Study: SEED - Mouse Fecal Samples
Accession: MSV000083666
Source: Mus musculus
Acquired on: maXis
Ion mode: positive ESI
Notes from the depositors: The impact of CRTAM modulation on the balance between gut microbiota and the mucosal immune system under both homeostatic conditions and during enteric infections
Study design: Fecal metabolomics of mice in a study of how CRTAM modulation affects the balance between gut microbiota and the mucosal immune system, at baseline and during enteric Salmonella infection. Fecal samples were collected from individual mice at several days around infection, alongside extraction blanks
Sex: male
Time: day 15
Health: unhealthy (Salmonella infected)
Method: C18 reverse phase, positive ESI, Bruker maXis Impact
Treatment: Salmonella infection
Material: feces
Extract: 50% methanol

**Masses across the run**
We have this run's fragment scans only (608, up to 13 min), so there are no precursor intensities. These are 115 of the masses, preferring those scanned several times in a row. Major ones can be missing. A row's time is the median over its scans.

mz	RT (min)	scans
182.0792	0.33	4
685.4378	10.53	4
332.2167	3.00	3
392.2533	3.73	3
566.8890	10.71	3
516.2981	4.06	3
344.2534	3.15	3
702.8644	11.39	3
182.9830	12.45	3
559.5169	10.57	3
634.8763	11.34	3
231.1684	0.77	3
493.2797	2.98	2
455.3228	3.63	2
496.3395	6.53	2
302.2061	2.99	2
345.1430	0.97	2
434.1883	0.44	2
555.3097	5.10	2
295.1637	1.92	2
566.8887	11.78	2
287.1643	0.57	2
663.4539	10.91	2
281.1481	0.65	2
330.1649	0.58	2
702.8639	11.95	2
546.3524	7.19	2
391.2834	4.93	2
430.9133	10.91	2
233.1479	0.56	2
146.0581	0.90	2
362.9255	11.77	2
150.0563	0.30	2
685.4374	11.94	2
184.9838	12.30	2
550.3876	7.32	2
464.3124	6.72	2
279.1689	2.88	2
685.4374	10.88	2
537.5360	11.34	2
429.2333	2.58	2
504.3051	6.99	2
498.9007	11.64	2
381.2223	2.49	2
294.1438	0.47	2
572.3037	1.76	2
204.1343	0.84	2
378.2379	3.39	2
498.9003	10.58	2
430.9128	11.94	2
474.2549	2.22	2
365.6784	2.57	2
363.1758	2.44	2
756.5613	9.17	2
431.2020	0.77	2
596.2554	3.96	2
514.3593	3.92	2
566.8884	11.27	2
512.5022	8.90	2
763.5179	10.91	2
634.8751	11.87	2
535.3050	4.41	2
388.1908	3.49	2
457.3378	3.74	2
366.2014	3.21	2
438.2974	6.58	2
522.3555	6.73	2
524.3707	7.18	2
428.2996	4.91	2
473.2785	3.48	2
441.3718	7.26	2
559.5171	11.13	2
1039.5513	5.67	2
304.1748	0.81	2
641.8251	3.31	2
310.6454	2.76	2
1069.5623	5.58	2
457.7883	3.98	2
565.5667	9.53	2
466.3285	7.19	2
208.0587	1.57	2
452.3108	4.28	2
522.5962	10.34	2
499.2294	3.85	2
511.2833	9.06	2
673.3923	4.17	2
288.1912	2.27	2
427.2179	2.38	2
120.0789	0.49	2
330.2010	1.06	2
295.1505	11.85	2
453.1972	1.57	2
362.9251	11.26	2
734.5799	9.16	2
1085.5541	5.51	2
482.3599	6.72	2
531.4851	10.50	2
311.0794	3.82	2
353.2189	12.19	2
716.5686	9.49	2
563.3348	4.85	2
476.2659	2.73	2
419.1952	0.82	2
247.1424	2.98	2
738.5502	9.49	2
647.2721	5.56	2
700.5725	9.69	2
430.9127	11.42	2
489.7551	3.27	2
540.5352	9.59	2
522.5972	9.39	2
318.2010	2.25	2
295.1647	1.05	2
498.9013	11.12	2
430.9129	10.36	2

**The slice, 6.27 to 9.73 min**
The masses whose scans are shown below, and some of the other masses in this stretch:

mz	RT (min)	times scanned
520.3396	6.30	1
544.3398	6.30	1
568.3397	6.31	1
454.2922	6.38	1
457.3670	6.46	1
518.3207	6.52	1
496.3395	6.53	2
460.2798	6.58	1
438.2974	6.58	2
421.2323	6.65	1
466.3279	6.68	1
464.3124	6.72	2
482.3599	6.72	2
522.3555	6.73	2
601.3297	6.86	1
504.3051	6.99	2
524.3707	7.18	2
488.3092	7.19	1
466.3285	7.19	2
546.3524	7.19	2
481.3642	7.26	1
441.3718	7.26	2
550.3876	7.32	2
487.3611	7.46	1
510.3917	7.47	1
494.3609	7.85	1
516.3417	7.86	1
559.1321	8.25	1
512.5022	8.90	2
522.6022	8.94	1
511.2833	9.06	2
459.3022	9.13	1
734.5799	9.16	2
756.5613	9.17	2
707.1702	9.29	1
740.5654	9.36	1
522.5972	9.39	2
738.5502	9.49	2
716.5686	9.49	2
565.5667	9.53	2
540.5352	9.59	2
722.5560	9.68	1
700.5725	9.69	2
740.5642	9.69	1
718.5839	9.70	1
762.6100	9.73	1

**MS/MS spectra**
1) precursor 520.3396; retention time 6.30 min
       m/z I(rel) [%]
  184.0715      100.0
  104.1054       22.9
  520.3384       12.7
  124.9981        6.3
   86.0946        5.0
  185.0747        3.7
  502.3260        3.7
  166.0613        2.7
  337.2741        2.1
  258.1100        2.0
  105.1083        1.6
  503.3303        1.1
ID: LPC 18:2, C26H50NO7P, [M+H]+; lysophosphatidylcholine by its class-specific fragments. Double-bond position and branching are not determined.
Peak formulas, by exact mass: 86.0946 = C5H12N+; 104.1054 = C5H14NO+; 124.9981 = C2H6O4P+; 184.0715 = C5H15NO4P+; 520.3384 = C26H51NO7P+ precursor

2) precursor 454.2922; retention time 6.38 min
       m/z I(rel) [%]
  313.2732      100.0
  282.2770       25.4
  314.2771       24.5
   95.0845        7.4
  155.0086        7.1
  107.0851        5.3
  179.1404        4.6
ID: lysophosphatidylethanolamine; LPE 16:0; C21H44NO7P; [M+H]+. The spectrum gives chain length, not branching or attachment site.
Peak formulas, by exact mass: 95.0845 = C7H11+; 107.0851 = C8H11+; 155.0086 = C3H8O5P+; 179.1404 = C12H19O+; 282.2770 = C18H36NO+; 313.2732 = C19H37O3+

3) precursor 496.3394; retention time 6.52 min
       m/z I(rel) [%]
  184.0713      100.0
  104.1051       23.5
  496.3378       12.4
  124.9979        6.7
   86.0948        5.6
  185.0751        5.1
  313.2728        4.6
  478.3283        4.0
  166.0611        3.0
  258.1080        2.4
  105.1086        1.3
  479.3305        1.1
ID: lysophosphatidylcholine; LPC 16:0; C24H50NO7P; [M+H]+.
Peak formulas, by exact mass: 86.0948 = C5H12N+; 104.1051 = C5H14NO+; 124.9979 = C2H6O4P+; 184.0713 = C5H15NO4P+; 313.2728 = C19H37O3+; 478.3283 = C24H49NO6P+ (loss of H2O); 496.3378 = C24H51NO7P+ precursor

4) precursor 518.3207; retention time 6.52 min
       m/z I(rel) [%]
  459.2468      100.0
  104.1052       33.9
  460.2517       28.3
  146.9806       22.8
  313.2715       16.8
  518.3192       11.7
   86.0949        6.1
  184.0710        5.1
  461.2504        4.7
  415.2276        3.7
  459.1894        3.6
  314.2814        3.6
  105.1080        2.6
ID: Comes out with scan 3, and together they fit one molecule, C24H50NO7P, as [M+H]+ there and [M+Na]+ here. Tentative: LPC 16:0 (C24H50NO7P, [M+Na]+). The spectrum gives chain length, not branching or attachment site. Belongs to lysophosphatidylcholine.
Peak formulas, by exact mass: 86.0949 = C5H12N+; 104.1052 = C5H14NO+; 146.9806 = C2H5NaO4P+; 313.2715 = C19H37O3+; 459.2468 = C21H41NaO7P+ (loss of C3H9N); 518.3192 = C24H50NNaO7P+ precursor

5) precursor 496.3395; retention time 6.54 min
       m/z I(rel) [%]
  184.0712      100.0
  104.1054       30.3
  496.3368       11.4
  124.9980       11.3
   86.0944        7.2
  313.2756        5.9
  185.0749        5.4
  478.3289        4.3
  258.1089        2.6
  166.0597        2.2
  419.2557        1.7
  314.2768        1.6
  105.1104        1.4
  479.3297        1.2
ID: lysophosphatidylcholine; LPC 16:0; C24H50NO7P; [M+H]+.
Peak formulas, by exact mass: 86.0944 = C5H12N+; 104.1054 = C5H14NO+; 124.9980 = C2H6O4P+; 184.0712 = C5H15NO4P+; 478.3289 = C24H49NO6P+ (loss of H2O); 496.3368 = C24H51NO7P+ precursor

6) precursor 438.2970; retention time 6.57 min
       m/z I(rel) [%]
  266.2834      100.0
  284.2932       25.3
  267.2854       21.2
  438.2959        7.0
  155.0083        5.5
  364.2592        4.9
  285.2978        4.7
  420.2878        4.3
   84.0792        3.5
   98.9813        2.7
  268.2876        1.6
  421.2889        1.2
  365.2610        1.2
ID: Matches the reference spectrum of LPE O-16:1: C21H44NO6P, ion [M+H]+. Belongs to ether lysophosphatidylethanolamine.
Peak formulas, by exact mass: 84.0792 = C5H10N+; 155.0083 = C3H8O5P+; 266.2834 = C18H36N+; 284.2932 = C18H38NO+; 364.2592 = C18H39NO4P+ (loss of C3H6O2); 438.2959 = C21H45NO6P+ precursor

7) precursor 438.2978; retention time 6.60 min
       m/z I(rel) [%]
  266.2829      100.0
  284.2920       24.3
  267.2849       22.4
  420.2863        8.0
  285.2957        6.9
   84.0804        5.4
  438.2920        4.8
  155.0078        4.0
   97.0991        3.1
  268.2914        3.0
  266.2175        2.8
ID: C21H44NO6P, [M+H]+: LPE O-16:1 or an isomer (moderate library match). Double-bond position and branching are not determined.
Peak formulas, by exact mass: 84.0804 = C5H10N+; 97.0991 = C7H13+; 155.0078 = C3H8O5P+; 266.2829 = C18H36N+; 284.2920 = C18H38NO+; 438.2920 = C21H45NO6P+ precursor

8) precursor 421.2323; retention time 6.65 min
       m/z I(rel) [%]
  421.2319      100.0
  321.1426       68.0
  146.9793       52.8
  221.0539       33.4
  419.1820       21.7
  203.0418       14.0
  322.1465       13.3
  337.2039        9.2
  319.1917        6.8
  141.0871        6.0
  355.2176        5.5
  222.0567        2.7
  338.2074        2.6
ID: Ion C18H39NaO7P+, likely [M+Na]+ of C18H39O7P; structure open. Estimated probability 0.97. Likely class: Organic phosphoric acids and derivatives.
Chance of each structure for C18H39O7P [M+Na]+: 17% Tri(butoxyethyl)phosphate, CCCCOCCOP(=O)(OCCOCCCC)OCCOCCCC; 83% something else
Peak formulas, by exact mass: 141.0871 = C6H14NaO2+; 146.9793 = C2H5NaO4P+; 203.0418 = C6H13NaO4P+; 321.1426 = C12H27NaO6P+; 355.2176 = C16H36O6P+ (loss of C2H3NaO); 421.2319 = C18H39NaO7P+ precursor

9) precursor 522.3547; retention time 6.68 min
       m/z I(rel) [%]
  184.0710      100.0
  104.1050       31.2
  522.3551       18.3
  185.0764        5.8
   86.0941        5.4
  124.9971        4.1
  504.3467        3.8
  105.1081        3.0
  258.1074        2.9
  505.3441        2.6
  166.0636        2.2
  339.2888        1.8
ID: Fragments are those of a lysophosphatidylcholine. Mass fits LPC 18:1, C26H52NO7P, as [M+H]+. The chain is known only by its carbons and double bonds.
Peak formulas, by exact mass: 86.0941 = C5H12N+; 104.1050 = C5H14NO+; 124.9971 = C2H6O4P+; 184.0710 = C5H15NO4P+; 522.3551 = C26H53NO7P+ precursor

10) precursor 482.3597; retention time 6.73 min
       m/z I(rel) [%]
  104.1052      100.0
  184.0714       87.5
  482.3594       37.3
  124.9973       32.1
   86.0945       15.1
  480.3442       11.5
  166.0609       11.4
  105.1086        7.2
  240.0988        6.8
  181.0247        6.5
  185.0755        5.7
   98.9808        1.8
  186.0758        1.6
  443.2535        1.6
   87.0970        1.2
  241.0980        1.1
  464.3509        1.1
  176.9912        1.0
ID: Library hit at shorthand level: LPC O-16:0 | C24H52NO6P | [M+H]+.
Peak formulas, by exact mass: 86.0945 = C5H12N+; 104.1052 = C5H14NO+; 124.9973 = C2H6O4P+; 166.0609 = C5H13NO3P+; 184.0714 = C5H15NO4P+; 482.3594 = C24H53NO6P+ precursor

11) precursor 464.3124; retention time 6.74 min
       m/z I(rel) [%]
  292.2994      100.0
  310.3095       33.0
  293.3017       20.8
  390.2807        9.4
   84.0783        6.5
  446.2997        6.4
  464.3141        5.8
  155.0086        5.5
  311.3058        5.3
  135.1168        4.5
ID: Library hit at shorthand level: LPE O-18:2 | C23H46NO6P | [M+H]+. (ether lysophosphatidylethanolamine).
Peak formulas, by exact mass: 155.0086 = C3H8O5P+; 292.2994 = C20H38N+; 310.3095 = C20H40NO+; 446.2997 = C23H45NO5P+ (loss of H2O); 464.3141 = C23H47NO6P+ precursor

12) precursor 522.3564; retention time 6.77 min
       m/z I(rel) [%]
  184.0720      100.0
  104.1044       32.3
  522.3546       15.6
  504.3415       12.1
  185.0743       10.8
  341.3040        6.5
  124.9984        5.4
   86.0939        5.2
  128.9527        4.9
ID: C26H52NO7P, seen as [M+H]+: LPC 18:1. Double-bond position and branching are not determined.
Peak formulas, by exact mass: 104.1044 = C5H14NO+; 124.9984 = C2H6O4P+; 184.0720 = C5H15NO4P+; 504.3415 = C26H51NO6P+ (loss of H2O); 522.3546 = C26H53NO7P+ precursor

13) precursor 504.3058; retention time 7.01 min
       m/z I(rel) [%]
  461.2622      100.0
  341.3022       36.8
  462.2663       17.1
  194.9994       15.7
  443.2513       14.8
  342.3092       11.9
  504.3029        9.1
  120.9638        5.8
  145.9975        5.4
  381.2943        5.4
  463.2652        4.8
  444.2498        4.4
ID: [M+Na]+ of LPE 18:0, C23H48NO7P; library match, given at the level the spectrum supports. Branching and the place of the chain on the backbone are not determined. Compound class: lysophosphatidylethanolamine.
Peak formulas, by exact mass: 341.3022 = C21H41O3+; 381.2943 = C21H42NaO4+; 443.2513 = C21H41NaO6P+ (loss of C2H7NO); 461.2622 = C21H43NaO7P+ (loss of C2H5N); 504.3029 = C23H48NNaO7P+ precursor

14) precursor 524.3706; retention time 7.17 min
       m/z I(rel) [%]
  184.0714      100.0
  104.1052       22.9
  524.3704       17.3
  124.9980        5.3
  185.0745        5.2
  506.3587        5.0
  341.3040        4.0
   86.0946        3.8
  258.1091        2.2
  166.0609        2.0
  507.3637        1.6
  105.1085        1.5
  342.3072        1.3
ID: Level 3: LPC 18:0 | C26H54NO7P | [M+H]+. Branching and the place of the chain on the backbone are not determined.
Peak formulas, by exact mass: 104.1052 = C5H14NO+; 124.9980 = C2H6O4P+; 184.0714 = C5H15NO4P+; 506.3587 = C26H53NO6P+ (loss of H2O); 524.3704 = C26H55NO7P+ precursor

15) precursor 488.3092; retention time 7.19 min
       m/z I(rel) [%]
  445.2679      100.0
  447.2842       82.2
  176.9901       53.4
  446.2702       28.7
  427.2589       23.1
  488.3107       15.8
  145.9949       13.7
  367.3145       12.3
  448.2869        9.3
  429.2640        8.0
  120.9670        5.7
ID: Tentatively the lipid LPE O-18:1 (C23H48NO6P, [M+Na]+). Estimated probability 0.67.
Peak formulas, by exact mass: 120.9670 = C2H2O4P+; 145.9949 = C2H6NNaO3P+; 176.9901 = C3H7NaO5P+; 367.3145 = C21H44NaO3+; 445.2679 = C21H43NaO6P+ (loss of C2H5N); 488.3107 = C23H48NNaO6P+ precursor

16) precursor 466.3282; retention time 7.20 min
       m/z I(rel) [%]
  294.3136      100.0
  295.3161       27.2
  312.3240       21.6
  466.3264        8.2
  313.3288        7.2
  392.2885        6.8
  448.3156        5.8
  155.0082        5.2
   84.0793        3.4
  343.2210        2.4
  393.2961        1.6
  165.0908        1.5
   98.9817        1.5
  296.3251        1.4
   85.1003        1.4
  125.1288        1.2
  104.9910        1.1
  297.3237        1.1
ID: Comes out with scan 15, and together they fit one molecule, C23H48NO6P, as [M+Na]+ there and [M+H]+ here. The ion is then C23H49NO6P+.
Chance of each structure for C23H48NO6P [M+H]+: 9% CCCCCCCCC=CCCCCCCCCNCCOP(=O)(O)OCC(O)CO (in silico); 91% something else
Peak formulas, by exact mass: 155.0082 = C3H8O5P+; 294.3136 = C20H40N+; 312.3240 = C20H42NO+; 392.2885 = C20H43NO4P+ (loss of C3H6O2); 448.3156 = C23H47NO5P+ (loss of H2O); 466.3264 = C23H49NO6P+ precursor

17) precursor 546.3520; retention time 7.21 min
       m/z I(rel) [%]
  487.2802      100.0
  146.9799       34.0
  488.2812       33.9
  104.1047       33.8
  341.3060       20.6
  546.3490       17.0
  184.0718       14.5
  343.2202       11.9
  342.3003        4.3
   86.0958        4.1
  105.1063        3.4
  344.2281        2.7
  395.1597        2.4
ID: Appears at about the same time as scan 14, and together they fit one molecule, C26H54NO7P, as [M+H]+ there and [M+Na]+ here. [M+Na]+ of LPC 18:0, C26H54NO7P; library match, given at the level the spectrum supports. Compound class: lysophosphatidylcholine.
Peak formulas, by exact mass: 86.0958 = C5H12N+; 104.1047 = C5H14NO+; 146.9799 = C2H5NaO4P+; 546.3490 = C26H54NNaO7P+ precursor

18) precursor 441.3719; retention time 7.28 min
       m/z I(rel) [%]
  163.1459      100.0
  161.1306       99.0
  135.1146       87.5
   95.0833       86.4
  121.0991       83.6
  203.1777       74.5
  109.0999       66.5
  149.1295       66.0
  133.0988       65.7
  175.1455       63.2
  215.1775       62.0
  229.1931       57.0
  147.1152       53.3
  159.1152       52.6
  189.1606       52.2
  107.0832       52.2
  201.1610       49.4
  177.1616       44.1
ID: C30H48O2, seen as [M+H]+. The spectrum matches Soyaspongenol C, CC1(C)C=CC2(C)CCC3(C)C(=CCC4C5(C)CCC(O)C(C)(CO)C5CCC43C)C2C1 (MSI level 2).
Peak formulas, by exact mass: 95.0833 = C7H11+; 107.0832 = C8H11+; 109.0999 = C8H13+; 121.0991 = C9H13+; 133.0988 = C10H13+; 135.1146 = C10H15+; 147.1152 = C11H15+; 149.1295 = C11H17+; 159.1152 = C12H15+; 161.1306 = C12H17+; 163.1459 = C12H19+; 175.1455 = C13H19+; 177.1616 = C13H21+; 189.1606 = C14H21+; 201.1610 = C15H21+; 203.1777 = C15H23+; 215.1775 = C16H23+; 229.1931 = C17H25+

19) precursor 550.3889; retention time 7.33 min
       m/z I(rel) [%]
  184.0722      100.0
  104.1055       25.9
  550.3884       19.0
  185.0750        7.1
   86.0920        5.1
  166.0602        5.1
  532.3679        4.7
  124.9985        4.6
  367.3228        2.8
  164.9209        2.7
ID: Lipid LPC 20:1 (C28H56NO7P, [M+H]+); chains and positions are not fixed. Estimated probability 1.00.
Peak formulas, by exact mass: 104.1055 = C5H14NO+; 124.9985 = C2H6O4P+; 166.0602 = C5H13NO3P+; 532.3679 = C28H55NO6P+ (loss of H2O)

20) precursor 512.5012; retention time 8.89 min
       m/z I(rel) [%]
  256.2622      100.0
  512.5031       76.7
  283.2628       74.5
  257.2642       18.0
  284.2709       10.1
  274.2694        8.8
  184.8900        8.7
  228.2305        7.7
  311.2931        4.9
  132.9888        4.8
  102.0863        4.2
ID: The ion is C32H66NO3+. Estimated probability 0.99.
Peak formulas, by exact mass: 228.2305 = C14H30NO+; 256.2622 = C16H34NO+; 274.2694 = C16H36NO2+; 283.2628 = C18H35O2+; 311.2931 = C20H39O2+; 512.5031 = C32H66NO3+ precursor

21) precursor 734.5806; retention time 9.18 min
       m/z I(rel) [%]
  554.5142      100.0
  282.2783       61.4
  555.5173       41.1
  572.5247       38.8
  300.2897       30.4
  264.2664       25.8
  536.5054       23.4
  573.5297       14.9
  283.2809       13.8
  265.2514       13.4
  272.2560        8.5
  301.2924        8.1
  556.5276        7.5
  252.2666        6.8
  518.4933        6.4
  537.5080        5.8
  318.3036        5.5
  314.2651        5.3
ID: Ion C40H80NO10+, likely [M+H]+ of C40H79NO10; structure open. Estimated probability 0.96. Likely class: Sphingolipids.
Peak formulas, by exact mass: 252.2666 = C17H34N+; 264.2664 = C18H34N+; 265.2514 = C18H33O+; 272.2560 = C16H34NO2+; 282.2783 = C18H36NO+; 300.2897 = C18H38NO2+; 314.2651 = C18H36NO3+; 554.5142 = C34H68NO4+; 556.5276 = C34H70NO4+; 572.5247 = C34H70NO5+

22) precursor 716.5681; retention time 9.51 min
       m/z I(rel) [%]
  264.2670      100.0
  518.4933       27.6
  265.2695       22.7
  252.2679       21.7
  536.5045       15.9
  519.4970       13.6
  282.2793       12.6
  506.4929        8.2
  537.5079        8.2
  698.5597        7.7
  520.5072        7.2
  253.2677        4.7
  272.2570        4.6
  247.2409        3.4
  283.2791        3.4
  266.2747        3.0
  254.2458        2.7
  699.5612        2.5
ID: Ion C40H78NO9+, likely [M+H]+ of C40H77NO9; structure open. Estimated probability 1.00. Likely class: Sphingolipids.
Peak formulas, by exact mass: 252.2679 = C17H34N+; 264.2670 = C18H34N+; 272.2570 = C16H34NO2+; 282.2793 = C18H36NO+; 506.4929 = C33H64NO2+; 518.4933 = C34H64NO2+; 520.5072 = C34H66NO2+

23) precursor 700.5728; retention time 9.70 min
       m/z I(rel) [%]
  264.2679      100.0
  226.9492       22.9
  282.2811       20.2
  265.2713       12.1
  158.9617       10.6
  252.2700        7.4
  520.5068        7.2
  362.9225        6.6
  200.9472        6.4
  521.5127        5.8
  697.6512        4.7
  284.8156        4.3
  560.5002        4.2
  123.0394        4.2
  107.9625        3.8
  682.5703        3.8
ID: [M+H]+ of HexCer 18:1;O2/16:0, C40H77NO8 (rule-based lipid annotation). Double-bond positions are not determined.
Peak formulas, by exact mass: 264.2679 = C18H34N+; 520.5068 = C34H66NO2+

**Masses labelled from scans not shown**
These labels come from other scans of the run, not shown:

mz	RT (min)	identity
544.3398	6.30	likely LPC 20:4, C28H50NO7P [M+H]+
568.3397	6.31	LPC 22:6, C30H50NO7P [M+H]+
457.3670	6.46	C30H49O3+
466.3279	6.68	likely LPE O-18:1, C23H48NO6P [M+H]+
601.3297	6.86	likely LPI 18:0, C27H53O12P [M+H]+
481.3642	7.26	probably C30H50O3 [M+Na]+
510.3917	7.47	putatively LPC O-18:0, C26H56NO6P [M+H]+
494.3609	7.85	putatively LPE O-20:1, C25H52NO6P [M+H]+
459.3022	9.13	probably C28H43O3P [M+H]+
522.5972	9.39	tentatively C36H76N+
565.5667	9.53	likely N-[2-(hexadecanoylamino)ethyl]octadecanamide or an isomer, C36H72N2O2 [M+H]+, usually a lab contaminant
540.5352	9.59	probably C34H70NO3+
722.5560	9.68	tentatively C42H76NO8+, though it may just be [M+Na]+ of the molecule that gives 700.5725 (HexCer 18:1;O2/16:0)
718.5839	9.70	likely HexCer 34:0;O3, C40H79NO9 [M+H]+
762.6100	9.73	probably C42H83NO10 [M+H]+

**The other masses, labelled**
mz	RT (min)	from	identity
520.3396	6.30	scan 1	LPC 18:2, C26H50NO7P [M+H]+
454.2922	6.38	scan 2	LPE 16:0, C21H44NO7P [M+H]+
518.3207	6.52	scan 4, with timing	probably [M+Na]+ of the molecule that gives 496.3395 (LPC 16:0)
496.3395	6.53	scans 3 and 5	LPC 16:0, C24H50NO7P [M+H]+
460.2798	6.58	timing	probably [M+Na]+ of the molecule that gives 438.2974 (putatively LPE O-16:1)
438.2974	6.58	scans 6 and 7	putatively LPE O-16:1, C21H44NO6P [M+H]+
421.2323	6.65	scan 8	probably C18H39O7P [M+Na]+
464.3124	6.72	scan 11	putatively LPE O-18:2, C23H46NO6P [M+H]+
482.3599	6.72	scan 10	putatively LPC O-16:0, C24H52NO6P [M+H]+
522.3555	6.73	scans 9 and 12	LPC 18:1, C26H52NO7P [M+H]+
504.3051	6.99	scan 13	putatively LPE 18:0, C23H48NO7P [M+Na]+
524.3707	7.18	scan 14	LPC 18:0, C26H54NO7P [M+H]+
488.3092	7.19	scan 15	tentatively LPE O-18:1, C23H48NO6P [M+Na]+
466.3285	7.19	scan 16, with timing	probably [M+H]+ of the molecule that gives 488.3092 (tentatively LPE O-18:1)
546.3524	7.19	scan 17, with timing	probably [M+Na]+ of the molecule that gives 524.3707 (LPC 18:0)
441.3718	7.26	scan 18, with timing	putatively Soyaspongenol C, C30H48O2 [M+H]+, though it may just be [M+H-H2O]+ of the molecule that gives 481.3642 (C30H50O3)
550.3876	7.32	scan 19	LPC 20:1, C28H56NO7P [M+H]+
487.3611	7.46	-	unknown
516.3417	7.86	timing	probably [M+Na]+ of the molecule that gives 494.3609 (putatively LPE O-20:1)
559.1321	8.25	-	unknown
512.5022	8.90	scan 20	C32H66NO3+
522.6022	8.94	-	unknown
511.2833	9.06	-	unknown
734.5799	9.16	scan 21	probably C40H79NO10 [M+H]+
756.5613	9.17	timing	probably [M+Na]+ of the molecule that gives 734.5799 (C40H79NO10)
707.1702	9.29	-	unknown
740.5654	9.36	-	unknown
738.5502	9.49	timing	probably [M+Na]+ of the molecule that gives 716.5686 (C40H77NO9)
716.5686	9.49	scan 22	probably C40H77NO9 [M+H]+
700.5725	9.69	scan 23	HexCer 18:1;O2/16:0, C40H77NO8 [M+H]+
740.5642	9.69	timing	probably [M+Na]+ of the molecule that gives 718.5839 (likely HexCer 34:0;O3)

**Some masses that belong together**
- At 6.53 min, 2 masses probably come from one molecule, LPC 16:0 (C24H50NO7P): 496.3395 [M+H]+ and 518.3207 [M+Na]+.
- At 6.58 min, 2 masses probably come from one molecule, putatively LPE O-16:1 (C21H44NO6P): 438.2974 [M+H]+ and 460.2798 [M+Na]+.
- At 7.18 min, 2 masses probably come from one molecule, LPC 18:0 (C26H54NO7P): 524.3707 [M+H]+ and 546.3524 [M+Na]+.
- At 7.19 min, 2 masses probably come from one molecule, tentatively LPE O-18:1 (C23H48NO6P): 488.3092 [M+Na]+ and 466.3285 [M+H]+.
- At 7.85 min, 2 masses probably come from one molecule, putatively LPE O-20:1 (C25H52NO6P): 494.3609 [M+H]+ and 516.3417 [M+Na]+.
- At 9.16 min, 2 masses probably come from one molecule, C40H79NO10: 734.5799 [M+H]+ and 756.5613 [M+Na]+.
- At 9.49 min, 2 masses probably come from one molecule, C40H77NO9: 716.5686 [M+H]+ and 738.5502 [M+Na]+.
- At 9.70 min, 2 masses probably come from one molecule, likely HexCer 34:0;O3 (C40H79NO9): 718.5839 [M+H]+ and 740.5642 [M+Na]+.